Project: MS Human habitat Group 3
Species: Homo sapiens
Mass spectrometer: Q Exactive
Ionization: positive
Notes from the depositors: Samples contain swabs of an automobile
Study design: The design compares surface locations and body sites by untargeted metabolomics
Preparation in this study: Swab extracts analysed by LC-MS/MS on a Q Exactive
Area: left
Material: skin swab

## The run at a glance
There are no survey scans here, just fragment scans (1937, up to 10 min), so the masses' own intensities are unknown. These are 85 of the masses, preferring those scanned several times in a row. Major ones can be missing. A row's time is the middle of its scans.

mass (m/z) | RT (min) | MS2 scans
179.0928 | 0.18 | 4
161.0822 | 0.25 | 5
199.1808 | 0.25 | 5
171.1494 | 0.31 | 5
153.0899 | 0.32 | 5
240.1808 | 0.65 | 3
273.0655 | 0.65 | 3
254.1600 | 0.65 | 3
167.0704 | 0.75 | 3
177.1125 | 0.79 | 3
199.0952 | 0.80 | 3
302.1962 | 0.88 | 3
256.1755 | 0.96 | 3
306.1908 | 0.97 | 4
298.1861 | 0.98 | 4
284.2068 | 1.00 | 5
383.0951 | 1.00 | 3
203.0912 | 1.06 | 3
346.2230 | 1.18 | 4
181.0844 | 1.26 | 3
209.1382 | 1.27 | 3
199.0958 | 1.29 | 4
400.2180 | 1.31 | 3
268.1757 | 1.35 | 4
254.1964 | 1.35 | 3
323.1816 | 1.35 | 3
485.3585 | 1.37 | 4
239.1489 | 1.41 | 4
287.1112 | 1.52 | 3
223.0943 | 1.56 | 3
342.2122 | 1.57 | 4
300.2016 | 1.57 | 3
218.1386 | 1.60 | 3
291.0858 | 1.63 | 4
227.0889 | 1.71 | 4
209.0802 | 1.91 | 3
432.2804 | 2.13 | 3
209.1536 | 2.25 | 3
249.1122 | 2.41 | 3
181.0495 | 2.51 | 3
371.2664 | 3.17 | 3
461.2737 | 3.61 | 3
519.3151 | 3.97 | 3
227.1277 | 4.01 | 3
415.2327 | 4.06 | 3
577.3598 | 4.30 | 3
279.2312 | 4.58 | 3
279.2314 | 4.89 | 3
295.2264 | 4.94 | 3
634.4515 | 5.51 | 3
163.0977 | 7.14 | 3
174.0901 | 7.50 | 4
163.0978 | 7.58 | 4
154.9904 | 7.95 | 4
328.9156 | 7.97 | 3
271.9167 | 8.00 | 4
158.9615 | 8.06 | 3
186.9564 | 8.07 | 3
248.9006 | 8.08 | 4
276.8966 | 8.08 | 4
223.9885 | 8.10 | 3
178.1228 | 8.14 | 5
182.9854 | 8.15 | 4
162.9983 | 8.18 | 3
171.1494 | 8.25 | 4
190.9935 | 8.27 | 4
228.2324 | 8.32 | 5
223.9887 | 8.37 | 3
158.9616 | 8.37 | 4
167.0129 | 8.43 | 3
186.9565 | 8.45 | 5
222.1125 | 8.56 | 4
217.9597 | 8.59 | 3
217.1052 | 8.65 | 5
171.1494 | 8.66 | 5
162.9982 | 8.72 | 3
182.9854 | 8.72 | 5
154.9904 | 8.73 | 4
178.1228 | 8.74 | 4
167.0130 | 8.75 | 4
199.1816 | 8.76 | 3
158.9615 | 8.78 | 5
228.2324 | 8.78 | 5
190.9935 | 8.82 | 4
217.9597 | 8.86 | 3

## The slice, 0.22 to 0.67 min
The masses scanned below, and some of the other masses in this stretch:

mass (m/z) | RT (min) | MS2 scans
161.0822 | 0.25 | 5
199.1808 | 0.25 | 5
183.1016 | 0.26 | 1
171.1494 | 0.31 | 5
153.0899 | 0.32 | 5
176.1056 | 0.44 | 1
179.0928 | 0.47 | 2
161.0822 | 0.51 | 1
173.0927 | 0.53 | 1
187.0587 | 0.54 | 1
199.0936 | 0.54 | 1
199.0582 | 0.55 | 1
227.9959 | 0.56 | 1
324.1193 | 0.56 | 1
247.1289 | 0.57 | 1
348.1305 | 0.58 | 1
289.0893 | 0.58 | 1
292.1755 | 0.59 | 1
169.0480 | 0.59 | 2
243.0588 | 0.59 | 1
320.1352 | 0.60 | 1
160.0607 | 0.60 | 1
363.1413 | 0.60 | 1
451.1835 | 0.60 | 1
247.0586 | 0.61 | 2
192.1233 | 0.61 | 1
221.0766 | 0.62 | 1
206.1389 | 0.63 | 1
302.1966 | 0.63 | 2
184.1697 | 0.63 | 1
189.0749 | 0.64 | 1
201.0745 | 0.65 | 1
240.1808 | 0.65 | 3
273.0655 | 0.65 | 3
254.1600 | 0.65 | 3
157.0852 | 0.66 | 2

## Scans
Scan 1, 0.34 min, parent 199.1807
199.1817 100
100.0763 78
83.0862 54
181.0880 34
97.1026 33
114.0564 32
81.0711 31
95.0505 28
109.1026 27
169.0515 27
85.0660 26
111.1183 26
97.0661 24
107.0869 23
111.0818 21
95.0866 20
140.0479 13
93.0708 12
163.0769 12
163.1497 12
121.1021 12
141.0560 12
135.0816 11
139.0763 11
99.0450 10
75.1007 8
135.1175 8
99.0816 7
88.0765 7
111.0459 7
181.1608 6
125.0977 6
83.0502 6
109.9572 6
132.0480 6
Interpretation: Reads as inorganic or metal-containing ion. This scan alone may not settle the call.

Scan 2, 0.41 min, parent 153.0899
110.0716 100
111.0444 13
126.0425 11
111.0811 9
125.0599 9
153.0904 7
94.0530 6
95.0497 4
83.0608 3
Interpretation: Ion C9H13O2+, likely [M+H]+ of C9H12O2; structure open.

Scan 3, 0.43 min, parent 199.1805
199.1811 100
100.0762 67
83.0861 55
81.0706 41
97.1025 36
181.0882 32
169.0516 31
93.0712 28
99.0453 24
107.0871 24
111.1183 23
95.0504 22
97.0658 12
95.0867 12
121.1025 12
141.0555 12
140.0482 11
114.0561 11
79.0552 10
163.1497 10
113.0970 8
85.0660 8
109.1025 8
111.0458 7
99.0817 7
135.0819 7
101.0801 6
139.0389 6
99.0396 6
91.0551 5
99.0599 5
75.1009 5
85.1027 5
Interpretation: Reads as inorganic or metal-containing ion. This scan alone may not settle the call.

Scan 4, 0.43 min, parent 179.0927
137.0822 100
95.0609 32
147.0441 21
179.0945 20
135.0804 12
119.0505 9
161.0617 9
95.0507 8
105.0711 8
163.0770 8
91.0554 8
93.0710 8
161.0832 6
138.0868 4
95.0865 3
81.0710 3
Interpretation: Tentative composition C8H11N4O+. This scan alone may not settle the call.
Peak formulas, by exact mass:
  m/z 95.0609 C5H7N2+ loss of C3H4N2O
  m/z 137.0822 C6H9N4+ loss of C2H2O
  m/z 161.0832 C8H9N4+ loss of H2O
  m/z 179.0945 C8H11N4O+ precursor

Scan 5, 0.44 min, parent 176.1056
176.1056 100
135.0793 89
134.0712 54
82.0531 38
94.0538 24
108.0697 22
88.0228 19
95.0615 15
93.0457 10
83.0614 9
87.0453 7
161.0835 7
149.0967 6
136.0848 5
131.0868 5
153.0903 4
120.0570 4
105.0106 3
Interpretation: By mass alone: 134.0712 C7H8N3+. Formula: undetermined. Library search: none.

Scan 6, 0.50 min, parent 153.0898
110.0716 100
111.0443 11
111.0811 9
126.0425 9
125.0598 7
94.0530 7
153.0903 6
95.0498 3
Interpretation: Ion C9H13O2+, likely [M+H]+ of C9H12O2; structure open.

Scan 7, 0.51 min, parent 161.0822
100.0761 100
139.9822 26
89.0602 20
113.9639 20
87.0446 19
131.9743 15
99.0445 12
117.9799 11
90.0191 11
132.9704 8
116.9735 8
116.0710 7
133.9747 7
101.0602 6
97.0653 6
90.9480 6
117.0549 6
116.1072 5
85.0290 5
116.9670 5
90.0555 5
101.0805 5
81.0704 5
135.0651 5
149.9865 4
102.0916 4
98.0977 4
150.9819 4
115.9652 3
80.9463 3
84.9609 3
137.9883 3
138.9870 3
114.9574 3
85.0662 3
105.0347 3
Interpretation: Composition C8H9N4+; not identified further. This scan alone may not settle the call. Some main peaks are unassigned, so the spectrum may be mixed.

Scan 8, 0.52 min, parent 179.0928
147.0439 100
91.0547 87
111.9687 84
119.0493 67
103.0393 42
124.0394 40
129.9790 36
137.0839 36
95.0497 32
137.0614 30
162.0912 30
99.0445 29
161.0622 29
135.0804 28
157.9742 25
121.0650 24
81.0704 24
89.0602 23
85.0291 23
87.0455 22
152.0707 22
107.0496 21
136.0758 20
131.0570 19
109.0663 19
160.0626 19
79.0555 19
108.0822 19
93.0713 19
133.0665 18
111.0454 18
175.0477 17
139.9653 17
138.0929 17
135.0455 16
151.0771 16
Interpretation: Tentative composition C8H11N4O+. This scan alone may not settle the call.

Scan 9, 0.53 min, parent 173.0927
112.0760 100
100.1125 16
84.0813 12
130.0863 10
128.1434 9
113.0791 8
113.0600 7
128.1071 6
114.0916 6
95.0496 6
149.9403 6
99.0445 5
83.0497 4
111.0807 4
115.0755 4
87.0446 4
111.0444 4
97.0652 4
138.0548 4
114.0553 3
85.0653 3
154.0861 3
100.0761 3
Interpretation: Ion C7H13N2O3+, likely [M+H]+ of C7H12N2O3; structure open.
Peak formulas, by exact mass:
  m/z 83.0497 C5H7O+ loss of C2H6N2O2
  m/z 84.0813 C5H10N+ loss of C2H3NO3
  m/z 95.0496 C6H7O+ loss of CH6N2O2
  m/z 99.0445 C5H7O2+ loss of C2H6N2O
  m/z 112.0760 C6H10NO+ loss of CH3NO2
  m/z 113.0600 C6H9O2+ loss of CH4N2O
  m/z 114.0916 C6H12NO+ loss of CHNO2
  m/z 130.0863 C6H12NO2+ loss of HNCO

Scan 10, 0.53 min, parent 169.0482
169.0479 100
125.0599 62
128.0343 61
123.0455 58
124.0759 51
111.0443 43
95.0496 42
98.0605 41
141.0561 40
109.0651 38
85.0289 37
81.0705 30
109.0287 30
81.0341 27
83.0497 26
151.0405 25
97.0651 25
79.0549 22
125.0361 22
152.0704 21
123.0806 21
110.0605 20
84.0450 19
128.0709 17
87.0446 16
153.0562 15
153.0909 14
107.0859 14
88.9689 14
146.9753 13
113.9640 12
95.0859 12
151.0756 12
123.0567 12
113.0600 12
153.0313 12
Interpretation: The ion at 85.0289 would be the monomer if this is a proton-bound dimer. By mass alone: 128.0343 C5H6NO3+, 125.0599 C7H9O2+, 113.0600 C6H9O2+, 111.0443 C6H7O2+, 109.0651 C7H9O+, 109.0287 C6H5O2+, 97.0651 C6H9O+, 95.0496 C6H7O+, 87.0446 C4H7O2+, 85.0289 C4H5O2+, 83.0497 C5H7O+, 81.0705 C6H9+, 81.0341 C5H5O+, 79.0549 C6H7+. Formula: undetermined. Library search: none.

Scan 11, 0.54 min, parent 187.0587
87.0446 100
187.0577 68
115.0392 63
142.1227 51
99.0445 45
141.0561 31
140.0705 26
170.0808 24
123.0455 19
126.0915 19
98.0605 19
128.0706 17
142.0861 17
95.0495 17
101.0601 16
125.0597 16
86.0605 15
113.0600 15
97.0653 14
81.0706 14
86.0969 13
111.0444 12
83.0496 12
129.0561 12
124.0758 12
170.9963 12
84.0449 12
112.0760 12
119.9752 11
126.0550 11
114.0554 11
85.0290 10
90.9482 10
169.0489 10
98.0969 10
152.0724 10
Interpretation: Precursor loses H2O to 169.0489. By mass alone: 126.0550 C6H8NO2+, 125.0597 C7H9O2+, 124.0758 C7H10NO+, 115.0392 C5H7O3+, 114.0554 C5H8NO2+, 113.0600 C6H9O2+, 111.0444 C6H7O2+, 101.0601 C5H9O2+, 99.0445 C5H7O2+, 97.0653 C6H9O+, 95.0495 C6H7O+, 87.0446 C4H7O2+, 85.0290 C4H5O2+, 84.0449 C4H6NO+, 83.0496 C5H7O+. Formula: undetermined. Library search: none.

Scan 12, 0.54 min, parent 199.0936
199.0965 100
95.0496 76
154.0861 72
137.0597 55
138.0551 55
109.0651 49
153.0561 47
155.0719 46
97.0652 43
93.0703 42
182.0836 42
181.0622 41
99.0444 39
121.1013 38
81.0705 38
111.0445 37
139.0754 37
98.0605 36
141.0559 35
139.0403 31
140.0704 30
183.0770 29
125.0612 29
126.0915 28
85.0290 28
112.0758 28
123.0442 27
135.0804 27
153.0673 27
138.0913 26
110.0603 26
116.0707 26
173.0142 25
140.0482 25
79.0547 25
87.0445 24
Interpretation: Tentative composition C10H15O4+.

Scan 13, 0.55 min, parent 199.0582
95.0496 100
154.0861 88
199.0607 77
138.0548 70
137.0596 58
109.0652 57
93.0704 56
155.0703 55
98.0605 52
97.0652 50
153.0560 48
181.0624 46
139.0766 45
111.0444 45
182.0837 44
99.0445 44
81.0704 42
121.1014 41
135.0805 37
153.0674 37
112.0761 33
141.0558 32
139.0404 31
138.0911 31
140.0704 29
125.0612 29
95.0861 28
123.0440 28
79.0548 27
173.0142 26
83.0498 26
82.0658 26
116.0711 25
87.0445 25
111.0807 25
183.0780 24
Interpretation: Composition C9H11O5+; not identified further.

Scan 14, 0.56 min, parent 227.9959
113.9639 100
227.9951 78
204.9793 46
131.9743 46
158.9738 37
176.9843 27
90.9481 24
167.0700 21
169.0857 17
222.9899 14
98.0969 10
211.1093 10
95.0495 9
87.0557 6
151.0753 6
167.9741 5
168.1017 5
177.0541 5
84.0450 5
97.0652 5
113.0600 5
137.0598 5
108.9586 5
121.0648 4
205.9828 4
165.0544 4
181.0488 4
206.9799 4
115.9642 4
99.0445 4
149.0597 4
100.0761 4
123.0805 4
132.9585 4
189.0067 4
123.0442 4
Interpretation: Reads as iron adduct ion (FeC7H10NO4+).

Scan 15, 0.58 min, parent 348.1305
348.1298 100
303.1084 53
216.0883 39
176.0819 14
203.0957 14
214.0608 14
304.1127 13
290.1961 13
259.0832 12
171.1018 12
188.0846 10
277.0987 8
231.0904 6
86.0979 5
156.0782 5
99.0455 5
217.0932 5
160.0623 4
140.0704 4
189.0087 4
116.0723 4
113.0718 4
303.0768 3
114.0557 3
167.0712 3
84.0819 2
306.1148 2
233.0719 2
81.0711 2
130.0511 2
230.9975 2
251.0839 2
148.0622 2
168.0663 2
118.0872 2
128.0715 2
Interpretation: Likely Kinetin Riboside, OCC1OC(n2cnc3c(NCc4ccco4)ncnc32)C(O)C1O or a close isomer (C15H17N5O5, [M+H]+).
Peak formulas, by exact mass:
  m/z 84.0819 C5H10N+
  m/z 113.0718 C5H9N2O+
  m/z 114.0557 C5H8NO2+
  m/z 140.0704 C7H10NO2+
  m/z 160.0623 C7H6N5+
  m/z 167.0712 C9H11O3+
  m/z 171.1018 C9H15O3+
  m/z 176.0819 C9H10N3O+
  m/z 214.0608 C11H8N3O2+
  m/z 216.0883 C10H10N5O+
  m/z 259.0832 C12H11N4O3+ loss of C3H7NO2
  m/z 303.1084 C14H15N4O4+ loss of CH3NO
  m/z 348.1298 C15H18N5O5+ precursor
Chance of each structure for C15H17N5O5 [M+H]+:
  46% Kinetin Riboside, OCC1OC(n2cnc3c(NCc4ccco4)ncnc32)C(O)C1O
  6% CC#Cc1nc(N)c2c(C(N)=O)cn(C3OC(CO)C(O)C3O)c2n1
  48% none of these

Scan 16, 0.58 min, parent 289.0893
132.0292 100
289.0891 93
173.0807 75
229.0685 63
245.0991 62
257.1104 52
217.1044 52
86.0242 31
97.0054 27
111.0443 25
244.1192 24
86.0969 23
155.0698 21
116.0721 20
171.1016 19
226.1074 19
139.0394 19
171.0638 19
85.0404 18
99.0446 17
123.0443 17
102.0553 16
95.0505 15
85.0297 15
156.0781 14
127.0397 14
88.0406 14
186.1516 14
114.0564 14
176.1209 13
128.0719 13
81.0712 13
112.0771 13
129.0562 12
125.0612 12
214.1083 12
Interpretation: Precursor loses CO2 to 245.0991, C2H4O2 to 229.0685. By mass alone: 139.0394 C7H7O3+, 127.0397 C6H7O3+, 123.0443 C7H7O2+, 111.0443 C6H7O2+, 102.0553 C4H8NO2+, 99.0446 C5H7O2+, 86.0969 C5H12N+, 86.0242 C3H4NO2+, 85.0404 C3H5N2O+. Formula: undetermined. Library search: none.

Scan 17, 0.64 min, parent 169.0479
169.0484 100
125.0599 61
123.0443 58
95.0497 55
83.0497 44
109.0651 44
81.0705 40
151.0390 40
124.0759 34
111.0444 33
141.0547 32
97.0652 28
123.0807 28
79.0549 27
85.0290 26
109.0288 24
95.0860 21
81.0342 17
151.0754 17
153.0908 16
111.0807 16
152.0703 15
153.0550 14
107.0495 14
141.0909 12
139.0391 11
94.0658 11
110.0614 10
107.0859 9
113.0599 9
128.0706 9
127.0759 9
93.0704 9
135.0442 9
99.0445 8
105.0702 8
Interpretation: Tentative composition C6H10NaO4+. This spectrum alone may not be enough to confirm it.

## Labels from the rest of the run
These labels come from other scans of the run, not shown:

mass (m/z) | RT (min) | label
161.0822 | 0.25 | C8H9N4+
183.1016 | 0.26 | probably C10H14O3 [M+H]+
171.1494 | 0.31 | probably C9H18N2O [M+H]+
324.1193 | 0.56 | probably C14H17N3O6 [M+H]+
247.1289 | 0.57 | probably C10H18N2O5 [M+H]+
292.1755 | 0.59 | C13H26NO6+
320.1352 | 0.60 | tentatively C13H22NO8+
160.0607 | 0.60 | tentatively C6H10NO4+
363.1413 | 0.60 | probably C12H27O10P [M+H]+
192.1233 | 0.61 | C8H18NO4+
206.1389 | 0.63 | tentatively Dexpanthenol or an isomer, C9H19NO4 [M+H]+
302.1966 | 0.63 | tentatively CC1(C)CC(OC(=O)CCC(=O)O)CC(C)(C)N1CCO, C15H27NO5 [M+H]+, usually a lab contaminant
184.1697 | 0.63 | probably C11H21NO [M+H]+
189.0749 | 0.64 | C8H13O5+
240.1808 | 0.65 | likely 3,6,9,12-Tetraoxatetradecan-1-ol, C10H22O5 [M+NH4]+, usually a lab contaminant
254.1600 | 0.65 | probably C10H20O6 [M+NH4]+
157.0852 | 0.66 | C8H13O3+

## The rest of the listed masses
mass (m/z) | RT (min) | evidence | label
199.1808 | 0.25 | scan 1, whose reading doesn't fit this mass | unknown
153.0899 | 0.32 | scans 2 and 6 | probably C9H12O2 [M+H]+
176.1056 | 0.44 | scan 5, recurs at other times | unknown (perhaps background, or a peak's tail)
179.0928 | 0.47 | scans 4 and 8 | tentatively C8H11N4O+
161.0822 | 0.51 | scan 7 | probably C8H9N4+ (the spectrum may be mixed)
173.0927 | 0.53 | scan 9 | probably C7H12N2O3 [M+H]+
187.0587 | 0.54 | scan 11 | unknown
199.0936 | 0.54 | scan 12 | tentatively C10H15O4+
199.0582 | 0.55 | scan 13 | probably C9H11O5+
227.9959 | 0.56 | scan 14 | probably an iron adduct ion
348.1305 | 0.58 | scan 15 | likely Kinetin Riboside or an isomer, C15H17N5O5 [M+H]+
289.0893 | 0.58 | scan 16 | unknown
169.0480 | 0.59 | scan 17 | tentatively C6H10NaO4+
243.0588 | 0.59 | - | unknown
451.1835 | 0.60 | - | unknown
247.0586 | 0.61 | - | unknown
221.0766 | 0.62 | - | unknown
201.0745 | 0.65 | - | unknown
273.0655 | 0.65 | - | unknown